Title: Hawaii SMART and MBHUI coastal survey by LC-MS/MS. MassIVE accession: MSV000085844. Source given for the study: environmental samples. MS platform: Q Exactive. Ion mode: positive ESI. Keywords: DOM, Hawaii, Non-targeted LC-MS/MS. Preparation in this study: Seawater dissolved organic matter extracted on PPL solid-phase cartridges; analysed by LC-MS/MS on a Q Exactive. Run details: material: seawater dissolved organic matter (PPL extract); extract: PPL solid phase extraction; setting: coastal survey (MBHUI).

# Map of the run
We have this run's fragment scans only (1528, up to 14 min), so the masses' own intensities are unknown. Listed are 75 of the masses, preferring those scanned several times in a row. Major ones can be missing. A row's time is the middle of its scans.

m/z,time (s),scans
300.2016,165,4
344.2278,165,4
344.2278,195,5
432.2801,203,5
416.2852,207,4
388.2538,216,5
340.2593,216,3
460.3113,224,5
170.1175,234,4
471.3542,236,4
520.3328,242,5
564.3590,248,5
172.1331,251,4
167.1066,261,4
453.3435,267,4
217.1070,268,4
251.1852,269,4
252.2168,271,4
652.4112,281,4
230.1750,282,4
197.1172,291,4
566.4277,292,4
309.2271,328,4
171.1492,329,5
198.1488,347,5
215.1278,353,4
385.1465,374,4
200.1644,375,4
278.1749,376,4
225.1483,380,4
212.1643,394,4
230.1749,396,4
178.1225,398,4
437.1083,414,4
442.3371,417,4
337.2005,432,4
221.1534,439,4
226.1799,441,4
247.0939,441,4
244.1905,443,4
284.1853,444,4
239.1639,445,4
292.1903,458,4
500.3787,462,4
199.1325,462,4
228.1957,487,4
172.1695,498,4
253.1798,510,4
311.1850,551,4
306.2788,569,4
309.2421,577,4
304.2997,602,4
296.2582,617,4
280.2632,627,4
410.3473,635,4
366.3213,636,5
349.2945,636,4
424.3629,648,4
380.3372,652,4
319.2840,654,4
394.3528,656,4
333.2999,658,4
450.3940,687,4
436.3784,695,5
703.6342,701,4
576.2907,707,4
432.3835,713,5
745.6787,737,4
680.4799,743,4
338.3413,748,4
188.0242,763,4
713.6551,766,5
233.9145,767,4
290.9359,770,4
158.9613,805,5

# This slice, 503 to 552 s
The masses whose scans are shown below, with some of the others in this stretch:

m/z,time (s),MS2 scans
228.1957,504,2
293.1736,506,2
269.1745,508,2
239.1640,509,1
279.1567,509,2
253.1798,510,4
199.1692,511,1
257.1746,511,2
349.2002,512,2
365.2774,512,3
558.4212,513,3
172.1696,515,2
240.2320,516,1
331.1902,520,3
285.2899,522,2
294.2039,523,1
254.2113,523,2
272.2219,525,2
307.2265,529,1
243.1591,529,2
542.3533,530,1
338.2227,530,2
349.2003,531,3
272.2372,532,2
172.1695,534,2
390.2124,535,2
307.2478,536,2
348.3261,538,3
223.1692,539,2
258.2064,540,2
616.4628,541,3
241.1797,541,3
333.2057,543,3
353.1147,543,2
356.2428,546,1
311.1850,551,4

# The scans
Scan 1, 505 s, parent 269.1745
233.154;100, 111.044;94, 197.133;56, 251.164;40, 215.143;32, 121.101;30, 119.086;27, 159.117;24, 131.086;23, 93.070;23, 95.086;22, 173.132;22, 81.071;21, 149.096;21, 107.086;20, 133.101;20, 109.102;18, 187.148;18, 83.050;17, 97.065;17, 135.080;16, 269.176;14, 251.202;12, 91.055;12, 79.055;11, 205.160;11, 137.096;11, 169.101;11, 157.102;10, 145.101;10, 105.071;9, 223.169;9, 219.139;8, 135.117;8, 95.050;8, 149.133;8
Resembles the [M+H-H2O]+ spectrum of FA 18:2;O3 (m/z 311.2217); the precursor differs by -C3H6. That gives C15H25O4+. Treat the relationship as a lead only.
Peaks:
269.176: precursor
251.164: C15H23O3+
233.154: C15H21O2+
215.143: C15H19O+
197.133: C15H17+
187.148: C14H19+
173.132: C13H17+
159.117: C12H15+
149.133: C11H17+
149.096: C10H13O+
145.101: C11H13+
137.096: C9H13O+
135.117: C10H15+
135.080: C9H11O+
133.101: C10H13+
131.086: C10H11+
119.086: C9H11+
109.102: C8H13+
107.086: C8H11+
105.071: C8H9+
97.065: C6H9O+
95.086: C7H11+
95.050: C6H7O+
93.070: C7H9+
91.055: C7H7+
83.050: C5H7O+
81.071: C6H9+
79.055: C6H7+

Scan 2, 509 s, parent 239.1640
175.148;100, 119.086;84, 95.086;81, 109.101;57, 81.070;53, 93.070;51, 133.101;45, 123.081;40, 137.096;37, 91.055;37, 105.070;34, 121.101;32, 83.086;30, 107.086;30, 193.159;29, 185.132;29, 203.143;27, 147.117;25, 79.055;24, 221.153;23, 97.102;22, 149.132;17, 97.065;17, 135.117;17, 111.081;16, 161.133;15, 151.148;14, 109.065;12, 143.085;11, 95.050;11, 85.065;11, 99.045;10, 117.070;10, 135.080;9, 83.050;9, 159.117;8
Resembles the [M+H-H2O]+ spectrum of Brassylic acid (O=C(O)CCCCCCCCCCCC(=O)O, m/z 227.1642); the precursor differs by +C. That gives C14H23O3+. The formula is firmer than the structure.
Peaks:
203.143: C14H19O+
193.159: C13H21O+
185.132: C14H17+
175.148: C13H19+
161.133: C12H17+
159.117: C12H15+
149.132: C11H17+
147.117: C11H15+
143.085: C11H11+
137.096: C9H13O+
135.117: C10H15+
133.101: C10H13+
123.081: C8H11O+
119.086: C9H11+
117.070: C9H9+
111.081: C7H11O+
109.101: C8H13+
109.065: C7H9O+
107.086: C8H11+
105.070: C8H9+
97.102: C7H13+
97.065: C6H9O+
95.086: C7H11+
95.050: C6H7O+
93.070: C7H9+
91.055: C7H7+
85.065: C5H9O+
83.086: C6H11+
83.050: C5H7O+
81.070: C6H9+
79.055: C6H7+

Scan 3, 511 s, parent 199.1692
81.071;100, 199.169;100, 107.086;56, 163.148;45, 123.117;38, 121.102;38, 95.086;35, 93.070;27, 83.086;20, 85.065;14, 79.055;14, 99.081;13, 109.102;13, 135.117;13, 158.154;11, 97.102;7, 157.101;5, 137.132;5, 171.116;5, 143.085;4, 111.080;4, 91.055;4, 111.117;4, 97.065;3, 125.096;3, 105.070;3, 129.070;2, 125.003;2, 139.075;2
Ion formula C12H23O2+; adduct and structure open. Estimated probability 1.00.
Peaks:
199.169: precursor
163.148: C12H19+
137.132: C10H17+
135.117: C10H15+
123.117: C9H15+
109.102: C8H13+
107.086: C8H11+
99.081: C6H11O+
97.102: C7H13+
95.086: C7H11+
93.070: C7H9+
85.065: C5H9O+
83.086: C6H11+
81.071: C6H9+
79.055: C6H7+

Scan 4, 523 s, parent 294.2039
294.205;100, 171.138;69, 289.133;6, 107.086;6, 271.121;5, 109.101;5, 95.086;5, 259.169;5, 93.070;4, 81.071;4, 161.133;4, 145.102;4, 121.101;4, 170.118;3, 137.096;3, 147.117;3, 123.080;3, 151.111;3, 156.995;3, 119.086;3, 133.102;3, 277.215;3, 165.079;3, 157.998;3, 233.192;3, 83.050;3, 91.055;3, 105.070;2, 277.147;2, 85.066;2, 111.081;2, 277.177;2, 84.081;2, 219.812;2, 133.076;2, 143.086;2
C15H29NNaO3+; most likely C15H29NO3 as [M+Na]+. No structure assigned. This ion alone may not settle the call. Estimated probability 0.92.
Peaks:
294.205: precursor
171.138: C10H19O2+
170.118: C9H16NO2+
161.133: C12H17+
147.117: C11H15+
145.102: C11H13+
137.096: C9H13O+
133.102: C10H13+
123.080: C8H11O+
119.086: C9H11+
109.101: C8H13+
107.086: C8H11+
95.086: C7H11+
93.070: C7H9+
81.071: C6H9+

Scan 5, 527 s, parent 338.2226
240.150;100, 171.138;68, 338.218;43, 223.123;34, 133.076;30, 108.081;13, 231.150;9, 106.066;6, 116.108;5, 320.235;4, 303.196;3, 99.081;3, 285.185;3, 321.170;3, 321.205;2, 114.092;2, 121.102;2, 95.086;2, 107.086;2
C21H28N3O+; most likely C21H27N3O as [M+H]+. No structure assigned. Estimated probability 0.96.
Peaks:
240.150: C15H18N3+
231.150: C14H19N2O+
223.123: C15H15N2+
133.076: C8H9N2+
116.108: C6H14NO+
108.081: C7H10N+
106.066: C7H8N+
Candidates for C21H27N3O [M+H]+, with the chance of each:
CCCCCC(=O)NC(=Nc1ccc(C)cc1)Nc1ccc(C)cc1 (in silico) 0.15
not listed 0.85

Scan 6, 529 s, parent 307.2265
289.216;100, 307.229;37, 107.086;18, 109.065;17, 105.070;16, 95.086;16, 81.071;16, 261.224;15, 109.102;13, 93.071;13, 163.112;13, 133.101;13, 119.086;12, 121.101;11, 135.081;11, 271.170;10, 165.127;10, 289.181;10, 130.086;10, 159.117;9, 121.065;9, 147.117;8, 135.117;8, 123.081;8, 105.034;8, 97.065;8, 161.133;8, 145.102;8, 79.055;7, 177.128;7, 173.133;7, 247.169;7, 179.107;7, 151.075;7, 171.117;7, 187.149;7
Ion formula C19H31O3+; adduct and structure open. Estimated probability 1.00.
Peaks:
307.229: precursor
289.216: C19H29O2+
247.169: C16H23O2+
187.149: C14H19+
179.107: C11H15O2+
177.128: C12H17O+
173.133: C13H17+
165.127: C11H17O+
163.112: C11H15O+
161.133: C12H17+
159.117: C12H15+
151.075: C9H11O2+
147.117: C11H15+
145.102: C11H13+
135.117: C10H15+
135.081: C9H11O+
133.101: C10H13+
123.081: C8H11O+
121.065: C8H9O+
119.086: C9H11+
109.102: C8H13+
109.065: C7H9O+
107.086: C8H11+
105.070: C8H9+
105.034: C7H5O+
97.065: C6H9O+
95.086: C7H11+
93.071: C7H9+
81.071: C6H9+
79.055: C6H7+

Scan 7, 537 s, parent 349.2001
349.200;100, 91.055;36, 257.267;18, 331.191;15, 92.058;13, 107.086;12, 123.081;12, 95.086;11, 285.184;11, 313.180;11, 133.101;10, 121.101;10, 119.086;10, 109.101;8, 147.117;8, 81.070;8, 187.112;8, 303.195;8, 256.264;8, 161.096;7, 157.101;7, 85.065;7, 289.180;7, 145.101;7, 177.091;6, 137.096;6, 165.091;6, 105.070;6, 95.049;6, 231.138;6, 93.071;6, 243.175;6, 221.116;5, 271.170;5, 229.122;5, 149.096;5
Mass differences fit H2O to 331.191, 2 H2O to 313.180, CH2O2 to 303.195, CH2O2 + H2O to 285.184. Small ions: 157.101 C12H13+, 147.117 C11H15+, 145.101 C11H13+, 133.101 C10H13+, 123.081 C8H11O+, 119.086 C9H11+, 109.101 C8H13+, 107.086 C8H11+, 105.070 C8H9+, 95.086 C7H11+, 95.049 C6H7O+, 93.071 C7H9+, 91.055 C7H7+, 85.065 C5H9O+, 81.070 C6H9+.

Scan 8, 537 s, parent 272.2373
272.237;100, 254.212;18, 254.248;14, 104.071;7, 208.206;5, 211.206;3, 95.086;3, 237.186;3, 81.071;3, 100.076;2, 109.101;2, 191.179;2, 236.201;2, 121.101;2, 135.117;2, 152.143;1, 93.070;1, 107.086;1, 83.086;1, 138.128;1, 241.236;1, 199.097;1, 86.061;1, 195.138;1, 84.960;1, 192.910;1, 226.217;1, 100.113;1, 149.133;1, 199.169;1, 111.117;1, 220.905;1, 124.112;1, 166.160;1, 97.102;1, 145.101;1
Small ions: 152.143 C10H18N+, 138.128 C9H16N+, 135.117 C10H15+, 109.101 C8H13+, 107.086 C8H11+, 95.086 C7H11+, 93.070 C7H9+, 83.086 C6H11+, 81.071 C6H9+.

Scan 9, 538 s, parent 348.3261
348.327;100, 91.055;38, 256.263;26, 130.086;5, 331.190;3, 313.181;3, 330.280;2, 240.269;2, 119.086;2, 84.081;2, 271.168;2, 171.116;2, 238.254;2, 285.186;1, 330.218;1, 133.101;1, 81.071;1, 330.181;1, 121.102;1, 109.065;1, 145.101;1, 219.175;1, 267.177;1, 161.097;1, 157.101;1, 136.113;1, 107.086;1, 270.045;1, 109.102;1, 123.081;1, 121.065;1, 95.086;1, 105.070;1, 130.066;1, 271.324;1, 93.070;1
C23H42NO+; most likely C23H42NO as [M]+. No structure assigned. Estimated probability 0.87.
Peaks:
348.327: precursor
256.263: C16H34NO+
240.269: C16H34N+
238.254: C16H32N+
171.116: C13H15+
119.086: C9H11+
91.055: C7H7+
84.081: C5H10N+
Candidates for C23H42NO [M]+, with the chance of each:
CCCCCCCCCCCCC(O)C[N+](C)(C)Cc1ccccc1 (in silico) 0.11
not listed 0.89

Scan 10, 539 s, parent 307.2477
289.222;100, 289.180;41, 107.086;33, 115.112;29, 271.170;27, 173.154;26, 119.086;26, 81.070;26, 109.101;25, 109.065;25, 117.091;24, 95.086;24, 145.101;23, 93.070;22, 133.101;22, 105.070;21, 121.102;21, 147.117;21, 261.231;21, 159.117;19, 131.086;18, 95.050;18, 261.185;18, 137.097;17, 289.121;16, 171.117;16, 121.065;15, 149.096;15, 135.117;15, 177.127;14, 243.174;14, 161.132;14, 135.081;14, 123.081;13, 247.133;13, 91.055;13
C16H35O5+; most likely C16H34O5 as [M+H]+. No structure assigned. This scan alone may not settle the call. Estimated probability 0.86.
Peaks:
173.154: C10H21O2+
161.132: C12H17+
159.117: C12H15+
149.096: C10H13O+
147.117: C11H15+
145.101: C11H13+
137.097: C9H13O+
135.117: C10H15+
135.081: C9H11O+
133.101: C10H13+
131.086: C10H11+
123.081: C8H11O+
121.065: C8H9O+
119.086: C9H11+
117.091: C6H13O2+
115.112: C7H15O+
109.101: C8H13+
109.065: C7H9O+
107.086: C8H11+
105.070: C8H9+
95.086: C7H11+
95.050: C6H7O+
93.070: C7H9+
91.055: C7H7+
81.070: C6H9+
Candidates for C16H34O5 [M+H]+, with the chance of each:
CCCCOCC(C)OCC(C)OCC(C)OCC(C)O 0.19
2-[2-[2-(2-butoxypropoxy)propoxy]propoxy]propan-1-ol, CCCCOC(C)COC(C)COC(C)COC(C)CO 0.06
not listed 0.75

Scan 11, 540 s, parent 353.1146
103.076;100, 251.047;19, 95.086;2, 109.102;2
C17H22O6P+; most likely C17H21O6P as [M+H]+. No structure assigned. Estimated probability 0.73.
Peaks:
251.047: C12H12O4P+
103.076: C5H11O2+
Candidates for C17H21O6P [M+H]+, with the chance of each:
COCCOCCOP(=O)(Oc1ccccc1)Oc1ccccc1 (in silico) 0.18
not listed 0.82

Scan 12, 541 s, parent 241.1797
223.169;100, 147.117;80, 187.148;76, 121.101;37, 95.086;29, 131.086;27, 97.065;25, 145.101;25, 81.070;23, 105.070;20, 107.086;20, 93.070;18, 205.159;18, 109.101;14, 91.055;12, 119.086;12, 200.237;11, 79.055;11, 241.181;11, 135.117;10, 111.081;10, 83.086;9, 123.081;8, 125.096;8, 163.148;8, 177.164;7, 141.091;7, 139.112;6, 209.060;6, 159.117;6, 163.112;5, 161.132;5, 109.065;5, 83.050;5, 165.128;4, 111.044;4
A weak lead: FA 14:2;O, C14H24O3, [M+H]+. Estimated probability 0.51.
Peaks:
241.181: precursor
223.169: C14H23O2+
205.159: C14H21O+
187.148: C14H19+
177.164: C13H21+
165.128: C11H17O+
163.148: C12H19+
163.112: C11H15O+
161.132: C12H17+
159.117: C12H15+
147.117: C11H15+
145.101: C11H13+
141.091: C8H13O2+
139.112: C9H15O+
135.117: C10H15+
131.086: C10H11+
125.096: C8H13O+
123.081: C8H11O+
119.086: C9H11+
111.081: C7H11O+
111.044: C6H7O2+
109.101: C8H13+
109.065: C7H9O+
107.086: C8H11+
105.070: C8H9+
97.065: C6H9O+
95.086: C7H11+
93.070: C7H9+
91.055: C7H7+
83.086: C6H11+
83.050: C5H7O+
81.070: C6H9+
79.055: C6H7+

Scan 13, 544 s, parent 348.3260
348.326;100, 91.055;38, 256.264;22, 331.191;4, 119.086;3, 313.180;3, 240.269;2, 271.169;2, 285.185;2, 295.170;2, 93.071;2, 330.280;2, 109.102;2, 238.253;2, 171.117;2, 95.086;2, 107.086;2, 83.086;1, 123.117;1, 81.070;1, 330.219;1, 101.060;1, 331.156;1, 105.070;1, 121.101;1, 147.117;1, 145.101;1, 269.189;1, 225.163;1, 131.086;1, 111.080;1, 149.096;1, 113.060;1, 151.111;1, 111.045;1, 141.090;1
C23H42NO+; most likely C23H42NO as [M]+. No structure assigned. Estimated probability 0.87. Class: Benzene and substituted derivatives.
Peaks:
348.326: precursor
256.264: C16H34NO+
240.269: C16H34N+
238.253: C16H32N+
171.117: C13H15+
119.086: C9H11+
109.102: C8H13+
95.086: C7H11+
93.071: C7H9+
91.055: C7H7+
Candidates for C23H42NO [M]+, with the chance of each:
CCCCCCCCCCCCC(O)C[N+](C)(C)Cc1ccccc1 (in silico) 0.11
not listed 0.89

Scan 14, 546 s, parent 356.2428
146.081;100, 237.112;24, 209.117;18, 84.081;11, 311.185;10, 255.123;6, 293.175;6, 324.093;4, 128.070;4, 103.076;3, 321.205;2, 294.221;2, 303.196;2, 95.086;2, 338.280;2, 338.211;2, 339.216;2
Ion formula C19H34NO5+; adduct and structure open. Estimated probability 0.94.
Peaks:
311.185: C17H27O5+
293.175: C17H25O4+
255.123: C13H19O5+
209.117: C12H17O3+
146.081: C6H12NO3+
84.081: C5H10N+

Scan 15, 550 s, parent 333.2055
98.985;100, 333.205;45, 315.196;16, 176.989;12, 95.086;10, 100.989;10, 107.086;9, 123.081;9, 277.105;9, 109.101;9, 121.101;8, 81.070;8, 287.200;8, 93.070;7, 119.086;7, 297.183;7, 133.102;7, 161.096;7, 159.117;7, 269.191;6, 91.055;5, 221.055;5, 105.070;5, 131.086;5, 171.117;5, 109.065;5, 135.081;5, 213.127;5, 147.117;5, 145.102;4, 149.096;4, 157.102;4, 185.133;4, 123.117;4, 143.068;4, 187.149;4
Ion formula C20H29O4+; adduct and structure open.

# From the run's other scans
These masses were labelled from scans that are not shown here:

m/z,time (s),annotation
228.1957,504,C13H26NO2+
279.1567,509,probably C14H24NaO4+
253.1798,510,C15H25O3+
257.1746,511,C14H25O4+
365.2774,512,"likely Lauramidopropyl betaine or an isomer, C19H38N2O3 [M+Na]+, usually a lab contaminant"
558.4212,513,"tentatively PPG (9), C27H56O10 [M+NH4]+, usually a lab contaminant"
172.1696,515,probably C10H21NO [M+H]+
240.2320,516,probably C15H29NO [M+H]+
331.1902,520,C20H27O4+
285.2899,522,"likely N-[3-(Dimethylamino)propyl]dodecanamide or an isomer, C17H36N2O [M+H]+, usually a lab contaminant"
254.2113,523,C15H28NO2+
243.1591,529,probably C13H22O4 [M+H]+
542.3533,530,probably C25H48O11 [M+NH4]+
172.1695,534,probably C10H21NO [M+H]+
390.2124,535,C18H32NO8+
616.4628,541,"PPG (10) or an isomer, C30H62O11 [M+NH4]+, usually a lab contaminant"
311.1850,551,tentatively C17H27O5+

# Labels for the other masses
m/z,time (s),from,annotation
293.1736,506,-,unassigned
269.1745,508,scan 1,C15H25O4+
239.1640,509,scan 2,C14H23O3+
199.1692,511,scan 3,C12H23O2+
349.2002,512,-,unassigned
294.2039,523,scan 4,probably C15H29NO3 [M+Na]+
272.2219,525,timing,probably [M+H]+ of the molecule that gives 294.2039 (C15H29NO3)
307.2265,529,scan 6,C19H31O3+
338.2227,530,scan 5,probably C21H27N3O [M+H]+
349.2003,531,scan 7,unassigned
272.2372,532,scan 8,unassigned
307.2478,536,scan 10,probably C16H34O5 [M+H]+
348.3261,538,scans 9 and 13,probably C23H42NO [M]+
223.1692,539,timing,probably [M+H-H2O]+ of the molecule that gives 241.1797 (tentatively FA 14:2;O)
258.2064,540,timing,probably [M+NH4]+ of the molecule that gives 241.1797 (tentatively FA 14:2;O)
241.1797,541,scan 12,"tentatively FA 14:2;O, C14H24O3 [M+H]+"
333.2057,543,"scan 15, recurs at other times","probably C20H29O4+ (perhaps background, or a peak's tail)"
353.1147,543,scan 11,probably C17H21O6P [M+H]+
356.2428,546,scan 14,C19H34NO5+

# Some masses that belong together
- At 523 s, 2 masses probably come from one molecule, C15H29NO3: 294.2039 [M+Na]+ and 272.2219 [M+H]+.
- At 541 s, 3 masses probably come from one molecule, tentatively FA 14:2;O (C14H24O3): 241.1797 [M+H]+, 258.2064 [M+NH4]+ and 223.1692 [M+H-H2O]+.